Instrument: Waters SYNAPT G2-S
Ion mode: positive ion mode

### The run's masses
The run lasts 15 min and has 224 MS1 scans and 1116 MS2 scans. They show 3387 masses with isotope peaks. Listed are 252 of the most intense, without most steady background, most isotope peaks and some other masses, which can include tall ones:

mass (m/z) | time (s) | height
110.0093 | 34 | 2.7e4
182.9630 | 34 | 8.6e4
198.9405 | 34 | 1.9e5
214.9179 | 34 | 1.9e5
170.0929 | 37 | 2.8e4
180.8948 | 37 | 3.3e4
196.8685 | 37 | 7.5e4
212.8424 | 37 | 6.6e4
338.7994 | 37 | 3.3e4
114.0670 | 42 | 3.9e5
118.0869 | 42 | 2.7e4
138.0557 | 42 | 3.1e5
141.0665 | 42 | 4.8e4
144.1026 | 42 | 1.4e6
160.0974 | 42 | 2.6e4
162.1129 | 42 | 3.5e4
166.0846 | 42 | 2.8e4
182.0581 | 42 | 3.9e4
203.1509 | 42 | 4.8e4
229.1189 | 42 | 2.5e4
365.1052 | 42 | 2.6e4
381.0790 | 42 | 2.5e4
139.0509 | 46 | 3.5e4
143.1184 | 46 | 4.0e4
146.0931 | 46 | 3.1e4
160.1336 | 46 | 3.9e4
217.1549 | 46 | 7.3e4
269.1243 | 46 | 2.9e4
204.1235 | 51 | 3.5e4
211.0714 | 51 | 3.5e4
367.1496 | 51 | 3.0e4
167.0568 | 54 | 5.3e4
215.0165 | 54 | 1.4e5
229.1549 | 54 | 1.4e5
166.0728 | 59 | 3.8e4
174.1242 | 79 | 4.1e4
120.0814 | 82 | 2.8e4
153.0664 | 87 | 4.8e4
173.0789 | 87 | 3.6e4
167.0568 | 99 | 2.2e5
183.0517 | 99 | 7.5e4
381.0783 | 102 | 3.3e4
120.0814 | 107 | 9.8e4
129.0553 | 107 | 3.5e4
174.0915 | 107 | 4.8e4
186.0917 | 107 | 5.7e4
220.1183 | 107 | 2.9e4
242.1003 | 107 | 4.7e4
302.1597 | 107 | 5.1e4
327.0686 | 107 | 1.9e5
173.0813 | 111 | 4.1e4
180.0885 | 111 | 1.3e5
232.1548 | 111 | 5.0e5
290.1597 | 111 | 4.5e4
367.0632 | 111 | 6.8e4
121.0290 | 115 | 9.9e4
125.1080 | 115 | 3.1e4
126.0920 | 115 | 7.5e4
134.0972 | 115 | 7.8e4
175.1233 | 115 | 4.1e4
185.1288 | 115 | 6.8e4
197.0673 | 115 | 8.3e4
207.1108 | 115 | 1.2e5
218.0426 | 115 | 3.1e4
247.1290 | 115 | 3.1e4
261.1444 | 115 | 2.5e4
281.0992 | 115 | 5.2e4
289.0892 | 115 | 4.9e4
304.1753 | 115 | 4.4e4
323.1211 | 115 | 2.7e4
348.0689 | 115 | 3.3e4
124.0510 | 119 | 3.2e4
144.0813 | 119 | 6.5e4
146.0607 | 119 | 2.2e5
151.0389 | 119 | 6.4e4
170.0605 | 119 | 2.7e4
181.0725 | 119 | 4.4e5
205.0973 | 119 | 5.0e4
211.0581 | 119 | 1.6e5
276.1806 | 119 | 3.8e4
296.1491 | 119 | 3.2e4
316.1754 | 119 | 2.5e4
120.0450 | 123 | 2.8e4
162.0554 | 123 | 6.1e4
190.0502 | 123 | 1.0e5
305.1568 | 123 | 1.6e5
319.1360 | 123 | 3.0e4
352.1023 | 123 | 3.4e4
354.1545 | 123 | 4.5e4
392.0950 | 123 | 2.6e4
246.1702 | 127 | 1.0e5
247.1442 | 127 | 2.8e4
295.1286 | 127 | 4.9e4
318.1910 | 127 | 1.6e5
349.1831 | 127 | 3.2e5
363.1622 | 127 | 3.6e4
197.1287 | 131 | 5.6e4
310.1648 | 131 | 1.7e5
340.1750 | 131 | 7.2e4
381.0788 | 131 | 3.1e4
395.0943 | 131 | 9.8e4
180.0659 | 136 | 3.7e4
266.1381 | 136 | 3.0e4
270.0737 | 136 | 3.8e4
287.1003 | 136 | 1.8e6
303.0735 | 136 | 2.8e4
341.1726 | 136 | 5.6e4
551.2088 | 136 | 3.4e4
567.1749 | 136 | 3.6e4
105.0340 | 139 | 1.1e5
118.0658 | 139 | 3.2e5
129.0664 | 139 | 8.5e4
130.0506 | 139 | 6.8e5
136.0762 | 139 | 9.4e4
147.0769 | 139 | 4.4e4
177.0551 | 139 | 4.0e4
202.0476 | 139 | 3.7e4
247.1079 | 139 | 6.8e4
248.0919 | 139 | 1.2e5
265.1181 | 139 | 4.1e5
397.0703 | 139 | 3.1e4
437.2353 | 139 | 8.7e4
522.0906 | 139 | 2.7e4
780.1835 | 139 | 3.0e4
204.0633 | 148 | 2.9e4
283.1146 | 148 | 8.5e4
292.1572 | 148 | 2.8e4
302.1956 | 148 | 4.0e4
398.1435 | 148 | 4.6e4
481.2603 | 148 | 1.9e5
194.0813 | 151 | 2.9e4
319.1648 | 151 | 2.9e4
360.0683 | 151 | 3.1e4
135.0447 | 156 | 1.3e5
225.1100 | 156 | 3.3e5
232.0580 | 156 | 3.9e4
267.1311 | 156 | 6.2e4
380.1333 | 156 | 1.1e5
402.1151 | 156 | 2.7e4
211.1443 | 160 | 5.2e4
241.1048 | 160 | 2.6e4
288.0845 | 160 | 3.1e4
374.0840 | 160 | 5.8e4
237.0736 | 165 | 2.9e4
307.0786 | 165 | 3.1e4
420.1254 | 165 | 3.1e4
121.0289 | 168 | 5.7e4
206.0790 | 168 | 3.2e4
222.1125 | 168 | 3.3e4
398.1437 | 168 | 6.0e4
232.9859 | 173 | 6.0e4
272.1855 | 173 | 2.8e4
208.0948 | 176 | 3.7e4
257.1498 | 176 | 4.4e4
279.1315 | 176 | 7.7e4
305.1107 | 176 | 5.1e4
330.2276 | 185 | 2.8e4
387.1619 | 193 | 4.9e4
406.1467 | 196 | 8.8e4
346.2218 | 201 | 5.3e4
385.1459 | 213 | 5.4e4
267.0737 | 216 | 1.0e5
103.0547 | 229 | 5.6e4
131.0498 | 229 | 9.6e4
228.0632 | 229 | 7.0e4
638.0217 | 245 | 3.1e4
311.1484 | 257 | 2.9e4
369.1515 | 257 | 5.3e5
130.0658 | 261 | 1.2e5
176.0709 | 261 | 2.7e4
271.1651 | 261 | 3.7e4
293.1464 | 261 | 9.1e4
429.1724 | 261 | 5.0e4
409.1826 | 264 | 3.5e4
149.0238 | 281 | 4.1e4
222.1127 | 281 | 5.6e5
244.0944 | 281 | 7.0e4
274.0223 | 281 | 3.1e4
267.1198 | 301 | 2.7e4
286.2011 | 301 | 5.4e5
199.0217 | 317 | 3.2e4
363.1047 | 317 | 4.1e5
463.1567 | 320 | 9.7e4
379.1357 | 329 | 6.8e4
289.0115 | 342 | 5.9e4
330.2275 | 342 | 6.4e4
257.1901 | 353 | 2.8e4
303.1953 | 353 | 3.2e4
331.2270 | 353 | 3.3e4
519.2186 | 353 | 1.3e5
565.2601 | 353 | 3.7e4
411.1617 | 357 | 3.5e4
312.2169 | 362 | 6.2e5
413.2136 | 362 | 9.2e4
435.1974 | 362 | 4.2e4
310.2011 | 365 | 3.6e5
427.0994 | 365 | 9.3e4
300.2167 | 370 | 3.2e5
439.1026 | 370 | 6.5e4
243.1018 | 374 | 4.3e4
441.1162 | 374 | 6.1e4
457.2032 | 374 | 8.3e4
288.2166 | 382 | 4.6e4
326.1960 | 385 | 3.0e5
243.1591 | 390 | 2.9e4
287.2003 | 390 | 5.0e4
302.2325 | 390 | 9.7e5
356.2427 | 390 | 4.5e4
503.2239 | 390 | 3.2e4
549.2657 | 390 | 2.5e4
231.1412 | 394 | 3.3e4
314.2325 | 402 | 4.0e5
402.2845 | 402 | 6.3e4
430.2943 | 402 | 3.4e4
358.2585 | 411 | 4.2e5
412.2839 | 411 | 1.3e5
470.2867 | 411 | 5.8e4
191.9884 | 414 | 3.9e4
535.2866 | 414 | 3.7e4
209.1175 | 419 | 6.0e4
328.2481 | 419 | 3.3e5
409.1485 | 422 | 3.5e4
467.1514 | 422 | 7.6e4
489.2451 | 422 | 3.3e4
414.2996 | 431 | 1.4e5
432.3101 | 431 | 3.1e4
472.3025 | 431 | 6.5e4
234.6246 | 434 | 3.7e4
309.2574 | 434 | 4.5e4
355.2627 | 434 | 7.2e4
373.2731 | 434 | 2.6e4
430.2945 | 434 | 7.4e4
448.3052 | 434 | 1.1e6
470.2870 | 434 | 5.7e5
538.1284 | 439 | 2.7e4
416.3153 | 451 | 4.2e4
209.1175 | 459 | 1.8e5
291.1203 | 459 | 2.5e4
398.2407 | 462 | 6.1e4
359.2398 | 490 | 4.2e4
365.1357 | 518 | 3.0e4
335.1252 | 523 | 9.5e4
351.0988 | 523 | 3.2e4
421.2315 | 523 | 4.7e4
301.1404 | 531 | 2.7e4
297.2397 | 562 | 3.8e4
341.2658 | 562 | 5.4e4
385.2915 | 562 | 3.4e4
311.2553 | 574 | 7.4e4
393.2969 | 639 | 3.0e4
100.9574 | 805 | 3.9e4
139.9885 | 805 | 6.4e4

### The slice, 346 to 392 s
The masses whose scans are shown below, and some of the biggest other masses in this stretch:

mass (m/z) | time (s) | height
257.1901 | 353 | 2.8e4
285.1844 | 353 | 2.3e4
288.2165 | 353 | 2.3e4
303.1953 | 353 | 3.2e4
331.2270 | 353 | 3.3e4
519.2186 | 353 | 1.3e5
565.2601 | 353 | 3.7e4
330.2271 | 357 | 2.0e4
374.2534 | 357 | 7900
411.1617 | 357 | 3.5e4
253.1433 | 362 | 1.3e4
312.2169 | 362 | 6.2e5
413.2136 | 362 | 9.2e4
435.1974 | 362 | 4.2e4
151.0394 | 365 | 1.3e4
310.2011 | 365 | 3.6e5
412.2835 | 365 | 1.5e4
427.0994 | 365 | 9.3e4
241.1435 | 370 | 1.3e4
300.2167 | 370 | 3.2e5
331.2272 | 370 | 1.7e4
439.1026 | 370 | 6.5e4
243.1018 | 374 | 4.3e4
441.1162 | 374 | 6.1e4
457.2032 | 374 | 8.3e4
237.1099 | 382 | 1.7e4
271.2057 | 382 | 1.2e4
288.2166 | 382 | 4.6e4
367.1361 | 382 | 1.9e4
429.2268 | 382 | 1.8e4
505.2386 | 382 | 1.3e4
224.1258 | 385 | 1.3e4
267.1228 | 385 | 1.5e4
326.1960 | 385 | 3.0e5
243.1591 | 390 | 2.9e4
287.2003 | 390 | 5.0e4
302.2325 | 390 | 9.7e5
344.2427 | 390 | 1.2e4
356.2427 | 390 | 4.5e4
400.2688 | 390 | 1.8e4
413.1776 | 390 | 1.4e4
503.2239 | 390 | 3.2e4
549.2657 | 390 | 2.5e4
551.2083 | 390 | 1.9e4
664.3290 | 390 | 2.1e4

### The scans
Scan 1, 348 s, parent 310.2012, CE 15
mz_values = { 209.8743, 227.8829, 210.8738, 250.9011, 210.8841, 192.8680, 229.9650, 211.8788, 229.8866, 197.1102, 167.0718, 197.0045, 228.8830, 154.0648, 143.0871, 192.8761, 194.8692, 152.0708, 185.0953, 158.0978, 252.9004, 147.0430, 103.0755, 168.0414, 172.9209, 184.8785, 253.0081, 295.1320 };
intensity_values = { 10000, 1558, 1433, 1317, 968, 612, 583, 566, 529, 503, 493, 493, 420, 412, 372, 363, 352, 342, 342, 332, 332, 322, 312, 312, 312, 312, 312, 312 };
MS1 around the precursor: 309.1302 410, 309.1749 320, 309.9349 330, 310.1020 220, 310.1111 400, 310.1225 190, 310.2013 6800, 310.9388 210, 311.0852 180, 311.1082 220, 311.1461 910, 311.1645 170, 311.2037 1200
Tentative composition C17H28NO4+. This scan alone may not settle the call. Much of the strong signal is not assigned to this ion.

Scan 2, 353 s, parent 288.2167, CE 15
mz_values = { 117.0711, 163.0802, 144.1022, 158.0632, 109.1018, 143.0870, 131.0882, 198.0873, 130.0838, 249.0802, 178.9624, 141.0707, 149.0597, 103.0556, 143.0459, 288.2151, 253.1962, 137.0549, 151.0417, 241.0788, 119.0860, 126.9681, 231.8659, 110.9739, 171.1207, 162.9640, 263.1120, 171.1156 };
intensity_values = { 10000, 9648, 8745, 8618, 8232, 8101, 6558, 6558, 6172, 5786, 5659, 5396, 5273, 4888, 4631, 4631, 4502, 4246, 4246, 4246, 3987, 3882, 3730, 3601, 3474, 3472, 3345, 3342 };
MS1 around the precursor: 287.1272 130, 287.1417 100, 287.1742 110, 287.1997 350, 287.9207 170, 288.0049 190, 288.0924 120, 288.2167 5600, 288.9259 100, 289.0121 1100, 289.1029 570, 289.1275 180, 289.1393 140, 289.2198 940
Tentative composition C15H30NO4+. This scan alone may not settle the call. Much of the strong signal is not assigned to this ion.

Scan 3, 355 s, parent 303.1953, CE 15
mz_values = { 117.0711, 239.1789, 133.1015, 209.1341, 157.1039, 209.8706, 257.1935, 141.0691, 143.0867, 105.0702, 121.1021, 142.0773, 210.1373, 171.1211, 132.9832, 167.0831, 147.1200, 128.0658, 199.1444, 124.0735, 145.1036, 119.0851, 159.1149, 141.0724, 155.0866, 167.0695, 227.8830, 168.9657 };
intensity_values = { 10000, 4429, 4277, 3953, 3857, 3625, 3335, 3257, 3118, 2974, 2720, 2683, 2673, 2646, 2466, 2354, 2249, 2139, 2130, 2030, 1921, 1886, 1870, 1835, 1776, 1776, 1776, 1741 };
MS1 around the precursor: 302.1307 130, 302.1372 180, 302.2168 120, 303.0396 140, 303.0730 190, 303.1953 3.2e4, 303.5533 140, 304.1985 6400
Ion formula C19H27O3+; adduct and structure open. Much of the strong signal is not assigned to this ion.

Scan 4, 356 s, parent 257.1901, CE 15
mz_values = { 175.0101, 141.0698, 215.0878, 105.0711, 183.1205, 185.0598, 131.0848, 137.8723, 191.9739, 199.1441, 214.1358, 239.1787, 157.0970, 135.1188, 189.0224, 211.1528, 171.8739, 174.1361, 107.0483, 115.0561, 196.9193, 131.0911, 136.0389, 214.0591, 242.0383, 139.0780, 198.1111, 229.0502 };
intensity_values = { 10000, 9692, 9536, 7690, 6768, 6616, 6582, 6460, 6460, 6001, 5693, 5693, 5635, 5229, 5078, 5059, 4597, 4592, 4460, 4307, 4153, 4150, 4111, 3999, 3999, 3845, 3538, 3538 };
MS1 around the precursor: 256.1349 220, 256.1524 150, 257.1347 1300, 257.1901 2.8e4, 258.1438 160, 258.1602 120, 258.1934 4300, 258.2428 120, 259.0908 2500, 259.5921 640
Tentative composition C18H25O+. Much of the strong signal is not assigned to this ion.

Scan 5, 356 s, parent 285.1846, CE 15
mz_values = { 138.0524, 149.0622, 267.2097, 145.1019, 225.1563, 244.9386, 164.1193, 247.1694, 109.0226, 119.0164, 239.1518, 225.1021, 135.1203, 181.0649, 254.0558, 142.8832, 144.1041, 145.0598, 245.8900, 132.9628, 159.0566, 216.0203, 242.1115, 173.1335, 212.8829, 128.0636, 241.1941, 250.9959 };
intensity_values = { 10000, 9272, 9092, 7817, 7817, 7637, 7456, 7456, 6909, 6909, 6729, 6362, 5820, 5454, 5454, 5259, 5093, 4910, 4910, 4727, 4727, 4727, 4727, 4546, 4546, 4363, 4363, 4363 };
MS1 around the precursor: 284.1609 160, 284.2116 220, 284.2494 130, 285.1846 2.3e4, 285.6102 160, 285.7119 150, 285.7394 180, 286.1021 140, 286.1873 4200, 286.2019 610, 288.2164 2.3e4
Tentative composition C19H25O2+. This scan alone may not settle the call. Much of the strong signal is not assigned to this ion.

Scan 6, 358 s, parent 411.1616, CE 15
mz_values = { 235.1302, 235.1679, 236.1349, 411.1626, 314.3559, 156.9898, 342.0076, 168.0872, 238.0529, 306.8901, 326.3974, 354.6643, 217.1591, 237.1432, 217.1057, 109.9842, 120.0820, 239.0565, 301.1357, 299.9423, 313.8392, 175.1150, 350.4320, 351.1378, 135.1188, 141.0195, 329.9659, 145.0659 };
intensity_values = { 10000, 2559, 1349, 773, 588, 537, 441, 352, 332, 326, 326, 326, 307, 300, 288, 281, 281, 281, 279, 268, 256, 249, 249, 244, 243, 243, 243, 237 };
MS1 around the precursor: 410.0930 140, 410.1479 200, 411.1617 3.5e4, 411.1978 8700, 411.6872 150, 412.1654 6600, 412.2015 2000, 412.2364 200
Neutral losses: C6H8O6 to 235.1302.

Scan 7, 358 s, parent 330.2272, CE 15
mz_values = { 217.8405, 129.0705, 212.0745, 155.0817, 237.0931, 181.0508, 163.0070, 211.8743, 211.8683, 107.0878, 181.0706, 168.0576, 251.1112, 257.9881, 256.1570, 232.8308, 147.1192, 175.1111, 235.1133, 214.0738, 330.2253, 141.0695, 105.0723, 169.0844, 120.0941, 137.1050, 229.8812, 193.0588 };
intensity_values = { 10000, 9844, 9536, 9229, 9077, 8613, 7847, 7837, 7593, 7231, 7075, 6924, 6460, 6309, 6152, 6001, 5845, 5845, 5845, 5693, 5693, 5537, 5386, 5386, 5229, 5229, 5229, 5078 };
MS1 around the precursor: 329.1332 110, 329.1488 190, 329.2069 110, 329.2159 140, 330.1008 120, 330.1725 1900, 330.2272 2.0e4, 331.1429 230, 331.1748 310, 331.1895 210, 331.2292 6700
Tentative composition C17H32NO5+. This scan alone may not settle the call. Much of the strong signal is not assigned to this ion.

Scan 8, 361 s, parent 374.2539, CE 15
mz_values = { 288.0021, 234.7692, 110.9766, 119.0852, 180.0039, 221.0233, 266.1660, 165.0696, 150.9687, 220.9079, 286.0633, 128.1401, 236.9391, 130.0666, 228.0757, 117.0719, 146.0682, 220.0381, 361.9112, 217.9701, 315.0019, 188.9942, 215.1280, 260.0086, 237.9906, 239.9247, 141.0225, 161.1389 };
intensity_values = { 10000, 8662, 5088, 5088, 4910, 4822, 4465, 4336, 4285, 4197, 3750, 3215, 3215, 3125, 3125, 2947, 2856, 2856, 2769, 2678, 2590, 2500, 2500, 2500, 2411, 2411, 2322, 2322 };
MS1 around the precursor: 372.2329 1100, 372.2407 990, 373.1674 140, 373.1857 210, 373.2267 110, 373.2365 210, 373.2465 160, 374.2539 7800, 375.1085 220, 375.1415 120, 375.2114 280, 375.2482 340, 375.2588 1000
Tentative composition C19H36NO6+. This ion alone may not settle the call. Much of the strong signal is not assigned to this ion.

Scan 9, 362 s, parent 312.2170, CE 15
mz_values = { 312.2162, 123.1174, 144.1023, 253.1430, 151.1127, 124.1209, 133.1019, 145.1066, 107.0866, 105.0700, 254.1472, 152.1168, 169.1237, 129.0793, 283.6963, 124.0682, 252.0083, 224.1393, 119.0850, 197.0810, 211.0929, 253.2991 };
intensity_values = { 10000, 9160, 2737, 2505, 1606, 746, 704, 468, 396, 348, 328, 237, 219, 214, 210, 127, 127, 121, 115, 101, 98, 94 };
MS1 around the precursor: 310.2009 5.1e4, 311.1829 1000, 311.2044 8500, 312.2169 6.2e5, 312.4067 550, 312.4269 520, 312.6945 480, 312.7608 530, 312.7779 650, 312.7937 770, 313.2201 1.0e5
Ion formula C17H30NO4+; adduct and structure open. (p = 0.93).
Possible structures for C17H29NO4 [M+H]+ (probability): CC(C)=CCCC(C)=CC(=O)OC(CC(=O)[O-])C[N+](C)(C)C: 23%; other: 77%
Annotated peaks: 107.0866 C8H11+; 123.1174 C9H15+; 133.1019 C10H13+; 144.1023 C7H14NO2+; 151.1127 C10H15O+; 253.1430 C14H21O4+ (loss of C3H9N); 312.2162 C17H30NO4+ (precursor)

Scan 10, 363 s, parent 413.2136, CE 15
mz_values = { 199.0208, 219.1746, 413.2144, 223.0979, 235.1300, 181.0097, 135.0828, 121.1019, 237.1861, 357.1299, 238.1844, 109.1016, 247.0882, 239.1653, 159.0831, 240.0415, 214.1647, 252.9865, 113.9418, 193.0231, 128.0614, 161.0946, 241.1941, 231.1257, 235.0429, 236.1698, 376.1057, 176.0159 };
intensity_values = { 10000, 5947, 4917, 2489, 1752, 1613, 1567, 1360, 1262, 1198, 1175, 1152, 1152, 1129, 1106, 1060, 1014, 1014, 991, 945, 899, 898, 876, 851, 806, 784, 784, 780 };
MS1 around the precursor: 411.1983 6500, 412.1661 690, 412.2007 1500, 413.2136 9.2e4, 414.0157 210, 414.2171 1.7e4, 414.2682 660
Fragments with one fitting formula: 121.1019 C9H13+, 109.1016 C8H13+.

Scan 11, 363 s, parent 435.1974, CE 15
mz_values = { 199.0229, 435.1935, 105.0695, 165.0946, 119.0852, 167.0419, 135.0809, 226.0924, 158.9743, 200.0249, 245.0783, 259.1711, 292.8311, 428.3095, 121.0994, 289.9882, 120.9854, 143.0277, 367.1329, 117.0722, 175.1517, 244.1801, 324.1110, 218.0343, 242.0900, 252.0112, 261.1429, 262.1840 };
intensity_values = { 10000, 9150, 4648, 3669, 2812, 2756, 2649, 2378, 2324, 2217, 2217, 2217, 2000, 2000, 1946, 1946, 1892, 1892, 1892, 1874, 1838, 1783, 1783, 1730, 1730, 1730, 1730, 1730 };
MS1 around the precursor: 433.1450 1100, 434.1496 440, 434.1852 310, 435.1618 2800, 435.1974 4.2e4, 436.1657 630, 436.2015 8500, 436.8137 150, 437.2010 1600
Neutral losses: C5H8 to 367.1329.

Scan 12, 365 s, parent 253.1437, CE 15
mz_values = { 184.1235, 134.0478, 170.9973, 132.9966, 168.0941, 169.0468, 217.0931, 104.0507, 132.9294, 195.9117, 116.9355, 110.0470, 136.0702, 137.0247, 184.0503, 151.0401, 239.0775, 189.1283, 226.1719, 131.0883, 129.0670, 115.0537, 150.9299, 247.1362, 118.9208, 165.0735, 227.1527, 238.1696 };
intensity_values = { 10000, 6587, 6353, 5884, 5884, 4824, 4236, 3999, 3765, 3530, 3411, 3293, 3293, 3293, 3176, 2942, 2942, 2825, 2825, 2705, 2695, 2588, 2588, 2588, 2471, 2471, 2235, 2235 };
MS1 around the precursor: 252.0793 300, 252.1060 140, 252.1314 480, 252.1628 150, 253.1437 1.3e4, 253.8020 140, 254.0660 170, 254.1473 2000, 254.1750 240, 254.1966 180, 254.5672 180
Comes out with scan 9, which has this ion among its fragments, so it may be a piece broken off in the ion source. From this scan alone: Tentative composition C14H21O4+. This scan alone may not settle the call. Much of the strong signal is not assigned to this ion.

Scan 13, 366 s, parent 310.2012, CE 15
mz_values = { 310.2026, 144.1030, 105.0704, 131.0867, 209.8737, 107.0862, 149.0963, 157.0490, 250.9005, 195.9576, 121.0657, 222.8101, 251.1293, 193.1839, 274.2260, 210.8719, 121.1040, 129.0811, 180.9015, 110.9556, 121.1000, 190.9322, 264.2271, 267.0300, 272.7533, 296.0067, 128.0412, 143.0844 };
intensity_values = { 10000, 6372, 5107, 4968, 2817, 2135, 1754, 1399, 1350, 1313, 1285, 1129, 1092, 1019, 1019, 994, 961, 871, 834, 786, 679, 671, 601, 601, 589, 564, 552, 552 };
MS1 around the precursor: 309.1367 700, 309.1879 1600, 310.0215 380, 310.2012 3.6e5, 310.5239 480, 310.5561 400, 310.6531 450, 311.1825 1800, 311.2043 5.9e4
Ion formula C17H28NO4+; adduct and structure open. (p = 0.91).
Annotated peaks: 105.0704 C8H9+; 107.0862 C8H11+; 121.0657 C8H9O+; 121.1000 C9H13+; 131.0867 C10H11+; 143.0844 C11H11+; 144.1030 C7H14NO2+; 149.0963 C10H13O+; 157.0490 C7H9O4+; 251.1293 C14H19O4+ (loss of C3H9N); 310.2026 C17H28NO4+ (precursor)

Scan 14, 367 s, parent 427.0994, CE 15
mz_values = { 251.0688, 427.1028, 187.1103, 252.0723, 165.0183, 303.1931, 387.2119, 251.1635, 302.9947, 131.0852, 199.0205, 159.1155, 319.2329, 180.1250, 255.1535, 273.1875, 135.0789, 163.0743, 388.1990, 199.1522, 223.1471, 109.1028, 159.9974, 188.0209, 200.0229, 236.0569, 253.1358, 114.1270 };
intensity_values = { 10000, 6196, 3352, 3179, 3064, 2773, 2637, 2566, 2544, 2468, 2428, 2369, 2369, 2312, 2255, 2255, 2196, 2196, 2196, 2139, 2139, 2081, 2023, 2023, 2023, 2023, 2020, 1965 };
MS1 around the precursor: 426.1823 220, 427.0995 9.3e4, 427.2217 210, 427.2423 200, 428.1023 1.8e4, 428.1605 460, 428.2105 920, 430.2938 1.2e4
Neutral losses: C6H8O6 to 251.0688. Fragments with one fitting formula: 114.1270 C7H16N+.

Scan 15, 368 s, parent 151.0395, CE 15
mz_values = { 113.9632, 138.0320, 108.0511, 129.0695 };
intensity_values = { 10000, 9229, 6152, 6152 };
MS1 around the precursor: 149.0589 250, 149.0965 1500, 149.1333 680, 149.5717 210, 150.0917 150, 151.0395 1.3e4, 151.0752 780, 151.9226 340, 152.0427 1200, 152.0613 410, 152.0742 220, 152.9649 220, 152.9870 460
Ion formula C8H7O3+; adduct and structure open. Possibly formed in the source. Much of the strong signal is not assigned to this ion.

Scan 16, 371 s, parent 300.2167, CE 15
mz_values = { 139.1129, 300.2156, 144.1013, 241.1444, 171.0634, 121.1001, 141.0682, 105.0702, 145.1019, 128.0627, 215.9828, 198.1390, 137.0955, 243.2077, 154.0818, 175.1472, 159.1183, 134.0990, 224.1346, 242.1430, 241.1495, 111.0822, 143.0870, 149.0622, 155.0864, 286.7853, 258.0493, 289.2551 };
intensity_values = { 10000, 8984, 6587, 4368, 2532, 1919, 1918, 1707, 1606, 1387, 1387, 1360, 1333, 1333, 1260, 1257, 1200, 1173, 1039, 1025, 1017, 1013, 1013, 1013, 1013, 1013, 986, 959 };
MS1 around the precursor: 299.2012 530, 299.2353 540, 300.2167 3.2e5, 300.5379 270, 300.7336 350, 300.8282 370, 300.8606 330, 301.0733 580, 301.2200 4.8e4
Tentative composition C16H30NO4+. (p = 0.60).
Annotated peaks: 105.0702 C8H9+; 121.1001 C9H13+; 137.0955 C9H13O+; 139.1129 C9H15O+; 143.0870 C11H11+; 144.1013 C7H14NO2+; 155.0864 C12H11+; 159.1183 C12H15+; 175.1472 C13H19+; 241.1444 C13H21O4+ (loss of C3H9N); 300.2156 C16H30NO4+ (precursor)

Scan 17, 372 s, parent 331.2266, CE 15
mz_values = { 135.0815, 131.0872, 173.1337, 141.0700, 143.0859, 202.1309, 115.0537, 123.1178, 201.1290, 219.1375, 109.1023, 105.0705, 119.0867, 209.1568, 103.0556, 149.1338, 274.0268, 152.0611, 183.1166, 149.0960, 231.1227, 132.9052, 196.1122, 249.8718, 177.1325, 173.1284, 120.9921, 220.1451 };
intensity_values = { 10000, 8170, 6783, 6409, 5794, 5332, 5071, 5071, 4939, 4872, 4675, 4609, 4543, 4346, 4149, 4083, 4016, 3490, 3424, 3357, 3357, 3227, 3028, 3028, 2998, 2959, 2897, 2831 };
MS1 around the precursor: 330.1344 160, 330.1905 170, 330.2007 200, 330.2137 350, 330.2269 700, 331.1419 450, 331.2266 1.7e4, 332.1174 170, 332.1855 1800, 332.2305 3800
Fragments with one fitting formula: 149.1338 C11H17+, 143.0859 C11H11+, 141.0700 C11H9+, 135.0815 C9H11O+, 123.1178 C9H15+, 119.0867 C9H11+, 109.1023 C8H13+, 105.0705 C8H9+.

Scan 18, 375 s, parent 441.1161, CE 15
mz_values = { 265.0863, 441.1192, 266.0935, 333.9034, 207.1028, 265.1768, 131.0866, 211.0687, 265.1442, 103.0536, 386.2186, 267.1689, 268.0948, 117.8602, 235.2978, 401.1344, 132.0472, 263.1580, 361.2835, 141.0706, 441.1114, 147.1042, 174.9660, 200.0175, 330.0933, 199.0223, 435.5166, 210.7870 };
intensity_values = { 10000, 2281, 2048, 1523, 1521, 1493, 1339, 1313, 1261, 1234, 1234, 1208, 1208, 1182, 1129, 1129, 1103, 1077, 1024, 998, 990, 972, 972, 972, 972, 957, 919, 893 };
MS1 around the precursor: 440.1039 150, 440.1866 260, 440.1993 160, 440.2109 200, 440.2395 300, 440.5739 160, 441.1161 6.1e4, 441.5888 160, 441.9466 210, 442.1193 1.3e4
Neutral losses: C6H8O6 to 265.0863. Fragments with one fitting formula: 141.0706 C11H9+, 131.0866 C10H11+.

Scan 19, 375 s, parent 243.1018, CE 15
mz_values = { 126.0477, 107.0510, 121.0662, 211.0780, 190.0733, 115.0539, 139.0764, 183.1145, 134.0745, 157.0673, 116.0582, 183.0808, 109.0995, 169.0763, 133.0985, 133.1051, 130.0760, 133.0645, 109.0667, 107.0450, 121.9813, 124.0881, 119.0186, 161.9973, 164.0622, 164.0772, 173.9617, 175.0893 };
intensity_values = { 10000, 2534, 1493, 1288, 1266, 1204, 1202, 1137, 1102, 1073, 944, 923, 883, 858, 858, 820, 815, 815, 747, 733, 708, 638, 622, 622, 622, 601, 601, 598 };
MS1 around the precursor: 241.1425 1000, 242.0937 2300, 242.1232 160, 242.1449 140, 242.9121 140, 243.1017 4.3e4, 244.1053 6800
Tentative composition C15H15O3+. (p = 0.86).
Possible structures for C15H14O3 [M+H]+ (probability): 4-[(E)-2-(4-hydroxyphenyl)ethenyl]-2-methoxyphenol, COc1cc(C=Cc2ccc(O)cc2)ccc1O: 10%; other: 90%
Annotated peaks: 115.0539 C9H7+; 121.0662 C8H9O+; 133.0645 C9H9O+; 139.0764 C8H11O2+; 183.0808 C13H11O+ (loss of C2H4O2)

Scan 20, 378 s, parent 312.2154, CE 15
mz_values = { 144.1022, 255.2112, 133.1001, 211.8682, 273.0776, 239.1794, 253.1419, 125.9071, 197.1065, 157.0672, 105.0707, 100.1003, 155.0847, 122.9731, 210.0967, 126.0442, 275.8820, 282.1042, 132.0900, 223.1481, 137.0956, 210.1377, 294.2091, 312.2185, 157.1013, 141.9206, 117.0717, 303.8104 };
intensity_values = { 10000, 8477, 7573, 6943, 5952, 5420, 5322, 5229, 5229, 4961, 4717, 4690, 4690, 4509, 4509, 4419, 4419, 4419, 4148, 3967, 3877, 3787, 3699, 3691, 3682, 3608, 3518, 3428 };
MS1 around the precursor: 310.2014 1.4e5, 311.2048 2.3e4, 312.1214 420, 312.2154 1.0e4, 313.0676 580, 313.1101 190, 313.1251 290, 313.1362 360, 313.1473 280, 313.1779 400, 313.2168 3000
Tentative composition C17H30NO4+. This scan alone may not settle the call. Much of the strong signal is not assigned to this ion.

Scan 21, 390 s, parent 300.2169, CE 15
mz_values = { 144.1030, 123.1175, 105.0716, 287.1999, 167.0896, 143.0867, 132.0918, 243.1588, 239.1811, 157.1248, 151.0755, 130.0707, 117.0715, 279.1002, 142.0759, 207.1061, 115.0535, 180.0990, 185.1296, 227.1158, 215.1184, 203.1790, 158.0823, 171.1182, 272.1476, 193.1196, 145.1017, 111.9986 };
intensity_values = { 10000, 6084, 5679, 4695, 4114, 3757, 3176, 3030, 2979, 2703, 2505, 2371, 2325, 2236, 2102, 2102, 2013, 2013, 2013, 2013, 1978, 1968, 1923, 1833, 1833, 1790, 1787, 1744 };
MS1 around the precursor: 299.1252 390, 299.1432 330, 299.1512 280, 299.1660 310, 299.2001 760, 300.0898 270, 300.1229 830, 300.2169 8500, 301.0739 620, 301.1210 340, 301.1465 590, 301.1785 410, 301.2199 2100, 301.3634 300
Tentative composition C16H30NO4+. This scan alone may not settle the call. Much of the strong signal is not assigned to this ion.

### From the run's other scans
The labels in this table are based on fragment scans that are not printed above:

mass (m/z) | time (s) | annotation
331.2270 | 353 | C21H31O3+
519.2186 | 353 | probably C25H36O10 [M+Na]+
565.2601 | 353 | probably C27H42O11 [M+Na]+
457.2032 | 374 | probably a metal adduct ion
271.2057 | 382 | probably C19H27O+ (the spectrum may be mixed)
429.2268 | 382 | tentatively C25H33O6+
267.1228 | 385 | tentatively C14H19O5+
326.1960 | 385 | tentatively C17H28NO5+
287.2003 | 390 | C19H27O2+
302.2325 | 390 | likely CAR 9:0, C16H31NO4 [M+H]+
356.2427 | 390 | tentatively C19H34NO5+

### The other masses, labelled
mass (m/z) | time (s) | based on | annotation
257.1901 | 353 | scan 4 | tentatively C18H25O+ (the spectrum may be mixed)
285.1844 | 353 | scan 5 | tentatively C19H25O2+ (the spectrum may be mixed)
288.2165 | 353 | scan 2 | tentatively C15H30NO4+ (the spectrum may be mixed)
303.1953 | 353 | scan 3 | probably C19H27O3+ (the spectrum may be mixed)
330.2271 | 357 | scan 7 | tentatively C17H32NO5+ (the spectrum may be mixed)
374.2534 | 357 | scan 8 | tentatively C19H36NO6+ (the spectrum may be mixed)
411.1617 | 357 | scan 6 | unknown
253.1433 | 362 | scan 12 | tentatively C14H21O4+ (the spectrum may be mixed)
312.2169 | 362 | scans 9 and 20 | C17H30NO4+
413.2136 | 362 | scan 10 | unknown
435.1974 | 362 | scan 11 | unknown
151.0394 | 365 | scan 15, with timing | C8H7O3+, probably an in-source fragment of the molecule that gives 253.1433 (tentatively C14H21O4+)
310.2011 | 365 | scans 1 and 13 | tentatively C17H28NO4+ (the spectrum may be mixed)
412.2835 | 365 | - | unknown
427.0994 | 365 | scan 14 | unknown
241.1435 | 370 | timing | probably an in-source fragment of the molecule that gives 300.2167 (tentatively C16H30NO4+)
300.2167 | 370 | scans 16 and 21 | tentatively C16H30NO4+
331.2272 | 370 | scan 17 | unknown
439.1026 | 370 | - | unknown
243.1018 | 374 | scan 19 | tentatively C15H15O3+
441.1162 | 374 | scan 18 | unknown
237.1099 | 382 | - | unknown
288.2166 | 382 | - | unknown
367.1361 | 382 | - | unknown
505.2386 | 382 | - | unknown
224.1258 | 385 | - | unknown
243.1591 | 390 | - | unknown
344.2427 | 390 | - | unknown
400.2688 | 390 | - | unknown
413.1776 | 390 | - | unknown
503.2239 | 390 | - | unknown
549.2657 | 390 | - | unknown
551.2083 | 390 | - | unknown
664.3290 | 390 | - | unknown